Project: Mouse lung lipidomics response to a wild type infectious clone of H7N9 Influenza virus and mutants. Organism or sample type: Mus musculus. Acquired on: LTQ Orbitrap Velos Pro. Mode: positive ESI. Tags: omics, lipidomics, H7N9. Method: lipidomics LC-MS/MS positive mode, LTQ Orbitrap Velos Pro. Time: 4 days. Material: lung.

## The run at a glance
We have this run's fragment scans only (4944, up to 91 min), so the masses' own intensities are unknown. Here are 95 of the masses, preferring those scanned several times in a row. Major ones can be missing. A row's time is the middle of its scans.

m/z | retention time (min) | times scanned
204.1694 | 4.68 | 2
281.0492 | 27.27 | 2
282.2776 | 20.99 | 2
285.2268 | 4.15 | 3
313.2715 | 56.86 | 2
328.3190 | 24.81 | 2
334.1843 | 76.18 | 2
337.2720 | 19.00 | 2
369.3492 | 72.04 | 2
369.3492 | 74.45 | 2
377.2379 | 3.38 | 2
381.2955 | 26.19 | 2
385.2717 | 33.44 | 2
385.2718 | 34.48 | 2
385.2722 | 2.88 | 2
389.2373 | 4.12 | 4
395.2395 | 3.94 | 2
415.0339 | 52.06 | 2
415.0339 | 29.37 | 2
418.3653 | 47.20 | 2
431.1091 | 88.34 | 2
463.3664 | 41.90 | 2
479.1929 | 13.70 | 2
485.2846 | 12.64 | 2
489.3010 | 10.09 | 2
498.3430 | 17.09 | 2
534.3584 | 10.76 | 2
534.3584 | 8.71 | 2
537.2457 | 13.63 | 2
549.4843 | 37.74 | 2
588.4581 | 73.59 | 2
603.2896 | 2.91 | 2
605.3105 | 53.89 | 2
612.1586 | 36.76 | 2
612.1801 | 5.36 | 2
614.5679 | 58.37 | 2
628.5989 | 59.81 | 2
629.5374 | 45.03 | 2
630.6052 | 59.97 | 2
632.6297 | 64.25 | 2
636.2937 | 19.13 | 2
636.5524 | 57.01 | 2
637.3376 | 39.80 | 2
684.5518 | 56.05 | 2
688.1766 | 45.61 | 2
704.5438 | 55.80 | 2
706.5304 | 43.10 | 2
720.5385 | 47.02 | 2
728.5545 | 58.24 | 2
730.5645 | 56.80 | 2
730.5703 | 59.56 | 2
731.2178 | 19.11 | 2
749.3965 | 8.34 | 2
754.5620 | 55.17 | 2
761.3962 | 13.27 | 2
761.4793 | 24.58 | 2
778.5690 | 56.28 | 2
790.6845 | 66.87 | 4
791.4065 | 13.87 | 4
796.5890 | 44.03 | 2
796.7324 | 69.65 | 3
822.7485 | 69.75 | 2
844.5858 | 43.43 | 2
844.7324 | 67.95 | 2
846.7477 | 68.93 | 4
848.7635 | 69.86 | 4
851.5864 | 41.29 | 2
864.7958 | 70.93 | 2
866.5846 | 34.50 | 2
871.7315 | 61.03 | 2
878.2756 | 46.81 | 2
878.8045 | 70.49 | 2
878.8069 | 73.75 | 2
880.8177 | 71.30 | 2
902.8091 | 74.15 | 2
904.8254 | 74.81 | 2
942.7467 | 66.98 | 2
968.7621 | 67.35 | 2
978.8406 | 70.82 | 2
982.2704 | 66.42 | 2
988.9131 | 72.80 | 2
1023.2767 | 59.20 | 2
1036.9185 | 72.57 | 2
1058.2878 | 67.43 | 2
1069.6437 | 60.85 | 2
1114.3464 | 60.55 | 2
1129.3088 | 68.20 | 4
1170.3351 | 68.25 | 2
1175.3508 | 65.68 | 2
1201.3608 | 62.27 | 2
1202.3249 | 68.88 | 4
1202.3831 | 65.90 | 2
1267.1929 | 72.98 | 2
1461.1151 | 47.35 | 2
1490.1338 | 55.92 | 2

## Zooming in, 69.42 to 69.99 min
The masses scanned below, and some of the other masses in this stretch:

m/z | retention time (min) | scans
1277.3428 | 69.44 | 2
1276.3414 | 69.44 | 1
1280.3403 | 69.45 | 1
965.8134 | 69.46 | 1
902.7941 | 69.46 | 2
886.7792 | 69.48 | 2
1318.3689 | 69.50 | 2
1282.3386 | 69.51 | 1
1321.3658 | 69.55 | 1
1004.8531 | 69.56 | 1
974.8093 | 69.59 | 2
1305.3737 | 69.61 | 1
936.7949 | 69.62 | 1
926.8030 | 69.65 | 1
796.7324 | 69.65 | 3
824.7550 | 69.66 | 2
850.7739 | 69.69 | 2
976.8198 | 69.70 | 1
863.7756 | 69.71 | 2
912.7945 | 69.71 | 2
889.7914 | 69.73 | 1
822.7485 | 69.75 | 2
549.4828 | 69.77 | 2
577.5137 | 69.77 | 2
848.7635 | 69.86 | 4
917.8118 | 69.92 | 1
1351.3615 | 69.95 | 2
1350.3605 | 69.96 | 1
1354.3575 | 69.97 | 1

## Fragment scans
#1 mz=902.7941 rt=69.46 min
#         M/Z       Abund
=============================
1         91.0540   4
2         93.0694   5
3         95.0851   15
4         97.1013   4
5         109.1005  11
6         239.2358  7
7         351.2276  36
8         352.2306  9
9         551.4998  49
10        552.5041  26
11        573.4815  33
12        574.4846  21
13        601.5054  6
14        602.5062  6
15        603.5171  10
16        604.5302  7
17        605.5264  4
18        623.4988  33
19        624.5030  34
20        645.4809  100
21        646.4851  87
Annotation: By mass alone: 109.1005 C8H13+, 95.0851 C7H11+. No confident formula. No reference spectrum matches.

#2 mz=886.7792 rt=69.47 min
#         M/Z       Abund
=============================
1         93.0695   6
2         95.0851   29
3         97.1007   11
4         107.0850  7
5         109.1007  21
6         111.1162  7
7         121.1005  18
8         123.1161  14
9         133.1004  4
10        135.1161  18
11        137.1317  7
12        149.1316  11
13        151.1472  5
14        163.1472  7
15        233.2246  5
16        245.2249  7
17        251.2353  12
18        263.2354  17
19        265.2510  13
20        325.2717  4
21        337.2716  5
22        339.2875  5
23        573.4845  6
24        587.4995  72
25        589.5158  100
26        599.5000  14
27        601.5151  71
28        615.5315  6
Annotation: [M+NH4]+ of TG 53:4, C56H100O6 (rule-based lipid annotation).
Fragment ions: 615.5315 C40H71O4+; 601.5151 C39H69O4+; 599.5000 C39H67O4+; 589.5158 C38H69O4+; 587.4995 C38H67O4+; 573.4845 C37H65O4+; 339.2875 C21H39O3+; 337.2716 C21H37O3+; 325.2717 C20H37O3+; 265.2510 C18H33O+; 263.2354 C18H31O+; 251.2353 C17H31O+; 245.2249 C18H29+; 233.2246 C17H29+; 163.1472 C12H19+; 151.1472 C11H19+; 149.1316 C11H17+; 137.1317 C10H17+; 135.1161 C10H15+; 133.1004 C10H13+; 123.1161 C9H15+; 121.1005 C9H13+; 111.1162 C8H15+; 109.1007 C8H13+; 107.0850 C8H11+; 97.1007 C7H13+; 95.0851 C7H11+; 93.0695 C7H9+

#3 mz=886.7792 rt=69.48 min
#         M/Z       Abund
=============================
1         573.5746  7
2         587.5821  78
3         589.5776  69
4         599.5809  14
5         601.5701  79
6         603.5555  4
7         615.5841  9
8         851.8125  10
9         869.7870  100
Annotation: Composition C56H104NO6+; not identified further. This scan alone may not settle the call.

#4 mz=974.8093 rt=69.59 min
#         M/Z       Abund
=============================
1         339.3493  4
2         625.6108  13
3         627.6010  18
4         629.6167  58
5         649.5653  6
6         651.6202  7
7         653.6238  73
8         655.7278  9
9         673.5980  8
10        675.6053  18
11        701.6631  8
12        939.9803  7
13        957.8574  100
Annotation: Ion formula probably C63H108NO6+.

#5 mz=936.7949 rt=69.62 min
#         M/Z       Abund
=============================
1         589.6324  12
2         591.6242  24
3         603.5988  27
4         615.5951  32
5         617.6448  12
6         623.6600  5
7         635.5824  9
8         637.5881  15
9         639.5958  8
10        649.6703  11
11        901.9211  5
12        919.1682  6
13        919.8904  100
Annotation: Ion formula probably C60H106NO6+.

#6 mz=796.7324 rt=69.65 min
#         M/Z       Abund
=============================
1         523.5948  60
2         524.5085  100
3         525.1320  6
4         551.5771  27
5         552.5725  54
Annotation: Ion formula probably C49H98NO6+.

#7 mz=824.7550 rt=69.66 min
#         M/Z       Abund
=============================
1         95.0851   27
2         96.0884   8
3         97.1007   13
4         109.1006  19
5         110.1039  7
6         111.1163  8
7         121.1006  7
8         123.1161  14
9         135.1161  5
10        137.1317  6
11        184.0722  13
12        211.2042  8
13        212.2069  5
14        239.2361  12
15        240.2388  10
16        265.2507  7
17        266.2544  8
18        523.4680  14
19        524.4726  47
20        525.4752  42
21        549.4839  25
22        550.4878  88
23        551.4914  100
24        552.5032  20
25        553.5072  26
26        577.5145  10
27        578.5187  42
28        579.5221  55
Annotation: By mass alone: 137.1317 C10H17+, 135.1161 C10H15+, 123.1161 C9H15+, 121.1006 C9H13+, 111.1163 C8H15+, 109.1006 C8H13+, 97.1007 C7H13+, 95.0851 C7H11+. No confident formula. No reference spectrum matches.

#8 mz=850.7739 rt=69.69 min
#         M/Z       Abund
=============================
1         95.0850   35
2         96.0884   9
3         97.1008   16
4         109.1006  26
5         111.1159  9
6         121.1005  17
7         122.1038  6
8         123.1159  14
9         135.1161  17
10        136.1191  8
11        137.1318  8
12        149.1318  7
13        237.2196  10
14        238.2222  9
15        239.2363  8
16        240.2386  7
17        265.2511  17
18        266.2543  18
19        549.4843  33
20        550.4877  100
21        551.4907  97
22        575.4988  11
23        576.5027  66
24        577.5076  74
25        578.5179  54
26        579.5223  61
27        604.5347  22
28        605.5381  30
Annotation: Ion formula probably C53H102NO6+. The selected precursor is its M+2 isotope peak.

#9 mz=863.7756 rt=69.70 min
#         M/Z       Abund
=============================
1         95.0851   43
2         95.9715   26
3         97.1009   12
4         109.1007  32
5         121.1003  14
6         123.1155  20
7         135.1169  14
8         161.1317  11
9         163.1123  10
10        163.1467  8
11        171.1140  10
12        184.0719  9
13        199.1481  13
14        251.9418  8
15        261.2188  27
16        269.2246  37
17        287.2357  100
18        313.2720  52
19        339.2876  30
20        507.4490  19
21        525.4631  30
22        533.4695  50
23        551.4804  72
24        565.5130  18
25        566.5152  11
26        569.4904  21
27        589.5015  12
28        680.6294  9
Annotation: Ion formula probably C53H103N2O6+. Another ion of the same compound would help confirm this. Estimated probability 0.62.
Fragment ions: 589.5015 C37H67NO4+•; 507.4490 C31H59N2O3+; 339.2876 C21H39O3+; 313.2720 C19H37O3+; 287.2357 C20H31O+; 269.2246 C20H29+; 199.1481 C15H19+; 163.1467 C12H19+; 161.1317 C12H17+; 135.1169 C10H15+; 123.1155 C9H15+; 121.1003 C9H13+; 109.1007 C8H13+; 97.1009 C7H13+; 95.0851 C7H11+

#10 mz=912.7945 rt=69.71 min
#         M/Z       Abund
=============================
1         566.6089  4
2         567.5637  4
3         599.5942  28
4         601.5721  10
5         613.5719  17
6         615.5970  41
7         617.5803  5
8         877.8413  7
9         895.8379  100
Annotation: Ion formula probably C58H106NO6+. Some main peaks are unassigned, so the spectrum may be mixed.

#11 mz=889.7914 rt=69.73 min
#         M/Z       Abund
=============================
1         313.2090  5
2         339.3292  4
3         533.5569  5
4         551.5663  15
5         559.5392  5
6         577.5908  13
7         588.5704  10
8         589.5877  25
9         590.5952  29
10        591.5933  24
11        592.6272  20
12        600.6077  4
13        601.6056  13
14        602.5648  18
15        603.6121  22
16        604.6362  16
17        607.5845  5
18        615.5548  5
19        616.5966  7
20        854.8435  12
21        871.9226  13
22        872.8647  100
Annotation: Composition C55H105N2O6+; not identified further. Another ion of the same compound would help confirm this.

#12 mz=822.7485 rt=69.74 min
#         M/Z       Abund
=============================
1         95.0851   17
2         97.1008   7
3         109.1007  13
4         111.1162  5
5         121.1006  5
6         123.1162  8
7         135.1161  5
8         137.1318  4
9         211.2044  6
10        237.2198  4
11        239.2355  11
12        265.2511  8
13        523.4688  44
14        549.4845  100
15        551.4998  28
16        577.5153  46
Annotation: Level 3: TG 48:1 | C51H96O6 | [M+NH4]+.
Fragment ions: 577.5153 C37H69O4+; 551.4998 C35H67O4+; 549.4845 C35H65O4+; 523.4688 C33H63O4+; 265.2511 C18H33O+; 239.2355 C16H31O+; 237.2198 C16H29O+; 211.2044 C14H27O+; 137.1318 C10H17+; 135.1161 C10H15+; 123.1162 C9H15+; 121.1006 C9H13+; 111.1162 C8H15+; 109.1007 C8H13+; 97.1008 C7H13+; 95.0851 C7H11+

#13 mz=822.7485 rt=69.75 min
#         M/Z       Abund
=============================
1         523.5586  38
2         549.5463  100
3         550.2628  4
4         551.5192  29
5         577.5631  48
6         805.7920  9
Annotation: Ion formula probably C51H100NO6+. This scan alone may not settle the call.

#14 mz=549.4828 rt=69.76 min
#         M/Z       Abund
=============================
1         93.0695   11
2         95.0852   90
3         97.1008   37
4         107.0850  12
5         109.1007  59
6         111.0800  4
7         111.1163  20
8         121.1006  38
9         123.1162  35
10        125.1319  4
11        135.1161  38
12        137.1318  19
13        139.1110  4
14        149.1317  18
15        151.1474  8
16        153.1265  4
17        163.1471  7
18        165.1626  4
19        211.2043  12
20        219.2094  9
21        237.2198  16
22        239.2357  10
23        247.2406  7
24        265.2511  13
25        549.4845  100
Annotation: C35H65O4+; most likely C35H66O5 as [M+H-H2O]+. No structure assigned. Estimated probability 0.92. Likely class: Glycerolipids.
Fragment ions: 549.4845 C35H65O4+ (precursor); 265.2511 C18H33O+; 247.2406 C18H31+; 239.2357 C16H31O+; 237.2198 C16H29O+; 219.2094 C16H27+; 211.2043 C14H27O+; 165.1626 C12H21+; 163.1471 C12H19+; 153.1265 C10H17O+; 151.1474 C11H19+; 149.1317 C11H17+; 139.1110 C9H15O+; 137.1318 C10H17+; 135.1161 C10H15+; 125.1319 C9H17+; 123.1162 C9H15+; 121.1006 C9H13+; 111.1163 C8H15+; 111.0800 C7H11O+; 109.1007 C8H13+; 107.0850 C8H11+; 97.1008 C7H13+; 95.0852 C7H11+; 93.0695 C7H9+

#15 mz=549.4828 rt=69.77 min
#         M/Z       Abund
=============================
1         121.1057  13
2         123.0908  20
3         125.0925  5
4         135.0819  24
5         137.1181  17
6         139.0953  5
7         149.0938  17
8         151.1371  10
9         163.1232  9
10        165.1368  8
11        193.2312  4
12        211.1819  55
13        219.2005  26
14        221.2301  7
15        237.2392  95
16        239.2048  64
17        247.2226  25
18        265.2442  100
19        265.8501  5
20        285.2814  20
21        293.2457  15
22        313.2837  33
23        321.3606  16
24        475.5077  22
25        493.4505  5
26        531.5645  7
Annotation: Composition C35H65O4+; not identified further. This scan alone may not settle the call. Some main peaks are unassigned, so the spectrum may be mixed.

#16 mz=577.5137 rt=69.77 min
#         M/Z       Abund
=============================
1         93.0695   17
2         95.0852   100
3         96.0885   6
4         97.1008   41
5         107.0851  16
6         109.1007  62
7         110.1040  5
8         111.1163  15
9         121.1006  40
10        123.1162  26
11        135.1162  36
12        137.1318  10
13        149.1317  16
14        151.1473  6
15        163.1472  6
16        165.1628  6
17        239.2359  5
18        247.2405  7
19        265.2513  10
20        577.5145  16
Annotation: Composition C37H69O4+; not identified further. Estimated probability 1.00. Likely class: Glycerolipids.
Fragment ions: 577.5145 C37H69O4+ (precursor); 265.2513 C18H33O+; 247.2405 C18H31+; 239.2359 C16H31O+; 165.1628 C12H21+; 163.1472 C12H19+; 151.1473 C11H19+; 149.1317 C11H17+; 137.1318 C10H17+; 135.1162 C10H15+; 123.1162 C9H15+; 121.1006 C9H13+; 111.1163 C8H15+; 109.1007 C8H13+; 107.0851 C8H11+; 97.1008 C7H13+; 95.0852 C7H11+; 93.0695 C7H9+

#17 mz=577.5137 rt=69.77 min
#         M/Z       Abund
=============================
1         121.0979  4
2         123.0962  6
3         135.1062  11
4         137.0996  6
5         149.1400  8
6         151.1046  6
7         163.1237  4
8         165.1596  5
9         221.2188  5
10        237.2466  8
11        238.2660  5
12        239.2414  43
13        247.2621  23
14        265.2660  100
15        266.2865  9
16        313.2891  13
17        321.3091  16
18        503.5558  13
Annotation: Composition C37H69O4+; not identified further. This scan alone may not settle the call.

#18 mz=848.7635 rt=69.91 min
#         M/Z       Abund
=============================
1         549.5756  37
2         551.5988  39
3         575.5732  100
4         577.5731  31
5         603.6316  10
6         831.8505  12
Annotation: Composition C53H102NO6+; not identified further. Estimated probability 0.98. Likely class: Glycerolipids. This scan alone may not settle the call.
Fragment ions: 575.5732 C39H75O2+

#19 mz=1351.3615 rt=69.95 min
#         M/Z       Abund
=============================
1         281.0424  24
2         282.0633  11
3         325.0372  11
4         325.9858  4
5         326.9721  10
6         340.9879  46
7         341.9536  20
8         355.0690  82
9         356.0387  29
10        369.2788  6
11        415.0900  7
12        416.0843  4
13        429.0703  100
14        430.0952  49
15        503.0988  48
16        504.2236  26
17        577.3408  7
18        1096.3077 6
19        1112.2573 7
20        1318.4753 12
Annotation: Reads as siloxane background ion. This scan alone may not settle the call. Estimated probability 0.93.

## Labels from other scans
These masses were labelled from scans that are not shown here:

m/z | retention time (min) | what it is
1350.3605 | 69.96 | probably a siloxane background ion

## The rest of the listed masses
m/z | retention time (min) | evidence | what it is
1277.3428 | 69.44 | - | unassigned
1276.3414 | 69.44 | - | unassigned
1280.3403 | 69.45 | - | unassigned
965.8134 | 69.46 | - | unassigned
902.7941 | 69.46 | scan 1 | unassigned
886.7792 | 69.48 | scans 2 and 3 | TG 53:4, C56H100O6 [M+NH4]+
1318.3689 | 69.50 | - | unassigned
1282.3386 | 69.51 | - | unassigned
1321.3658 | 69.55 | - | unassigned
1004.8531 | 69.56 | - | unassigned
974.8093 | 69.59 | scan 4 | tentatively C63H108NO6+
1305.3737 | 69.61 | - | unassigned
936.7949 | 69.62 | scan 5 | tentatively C60H106NO6+
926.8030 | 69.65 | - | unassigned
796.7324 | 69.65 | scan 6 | tentatively C49H98NO6+
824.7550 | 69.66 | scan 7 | unassigned
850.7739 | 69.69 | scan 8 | perhaps an isotope peak of C53H102NO6+
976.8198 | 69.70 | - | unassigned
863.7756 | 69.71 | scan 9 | tentatively C53H103N2O6+
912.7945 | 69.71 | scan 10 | tentatively C58H106NO6+ (the spectrum may be mixed)
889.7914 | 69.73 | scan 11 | probably C55H105N2O6+
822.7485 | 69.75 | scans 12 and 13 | TG 48:1, C51H96O6 [M+NH4]+
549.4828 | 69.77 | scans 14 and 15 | probably C35H66O5 [M+H-H2O]+
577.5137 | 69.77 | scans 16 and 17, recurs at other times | C37H69O4+ (perhaps background, or a peak's tail)
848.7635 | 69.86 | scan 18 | probably C53H102NO6+
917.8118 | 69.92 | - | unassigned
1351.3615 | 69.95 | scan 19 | probably a siloxane background ion
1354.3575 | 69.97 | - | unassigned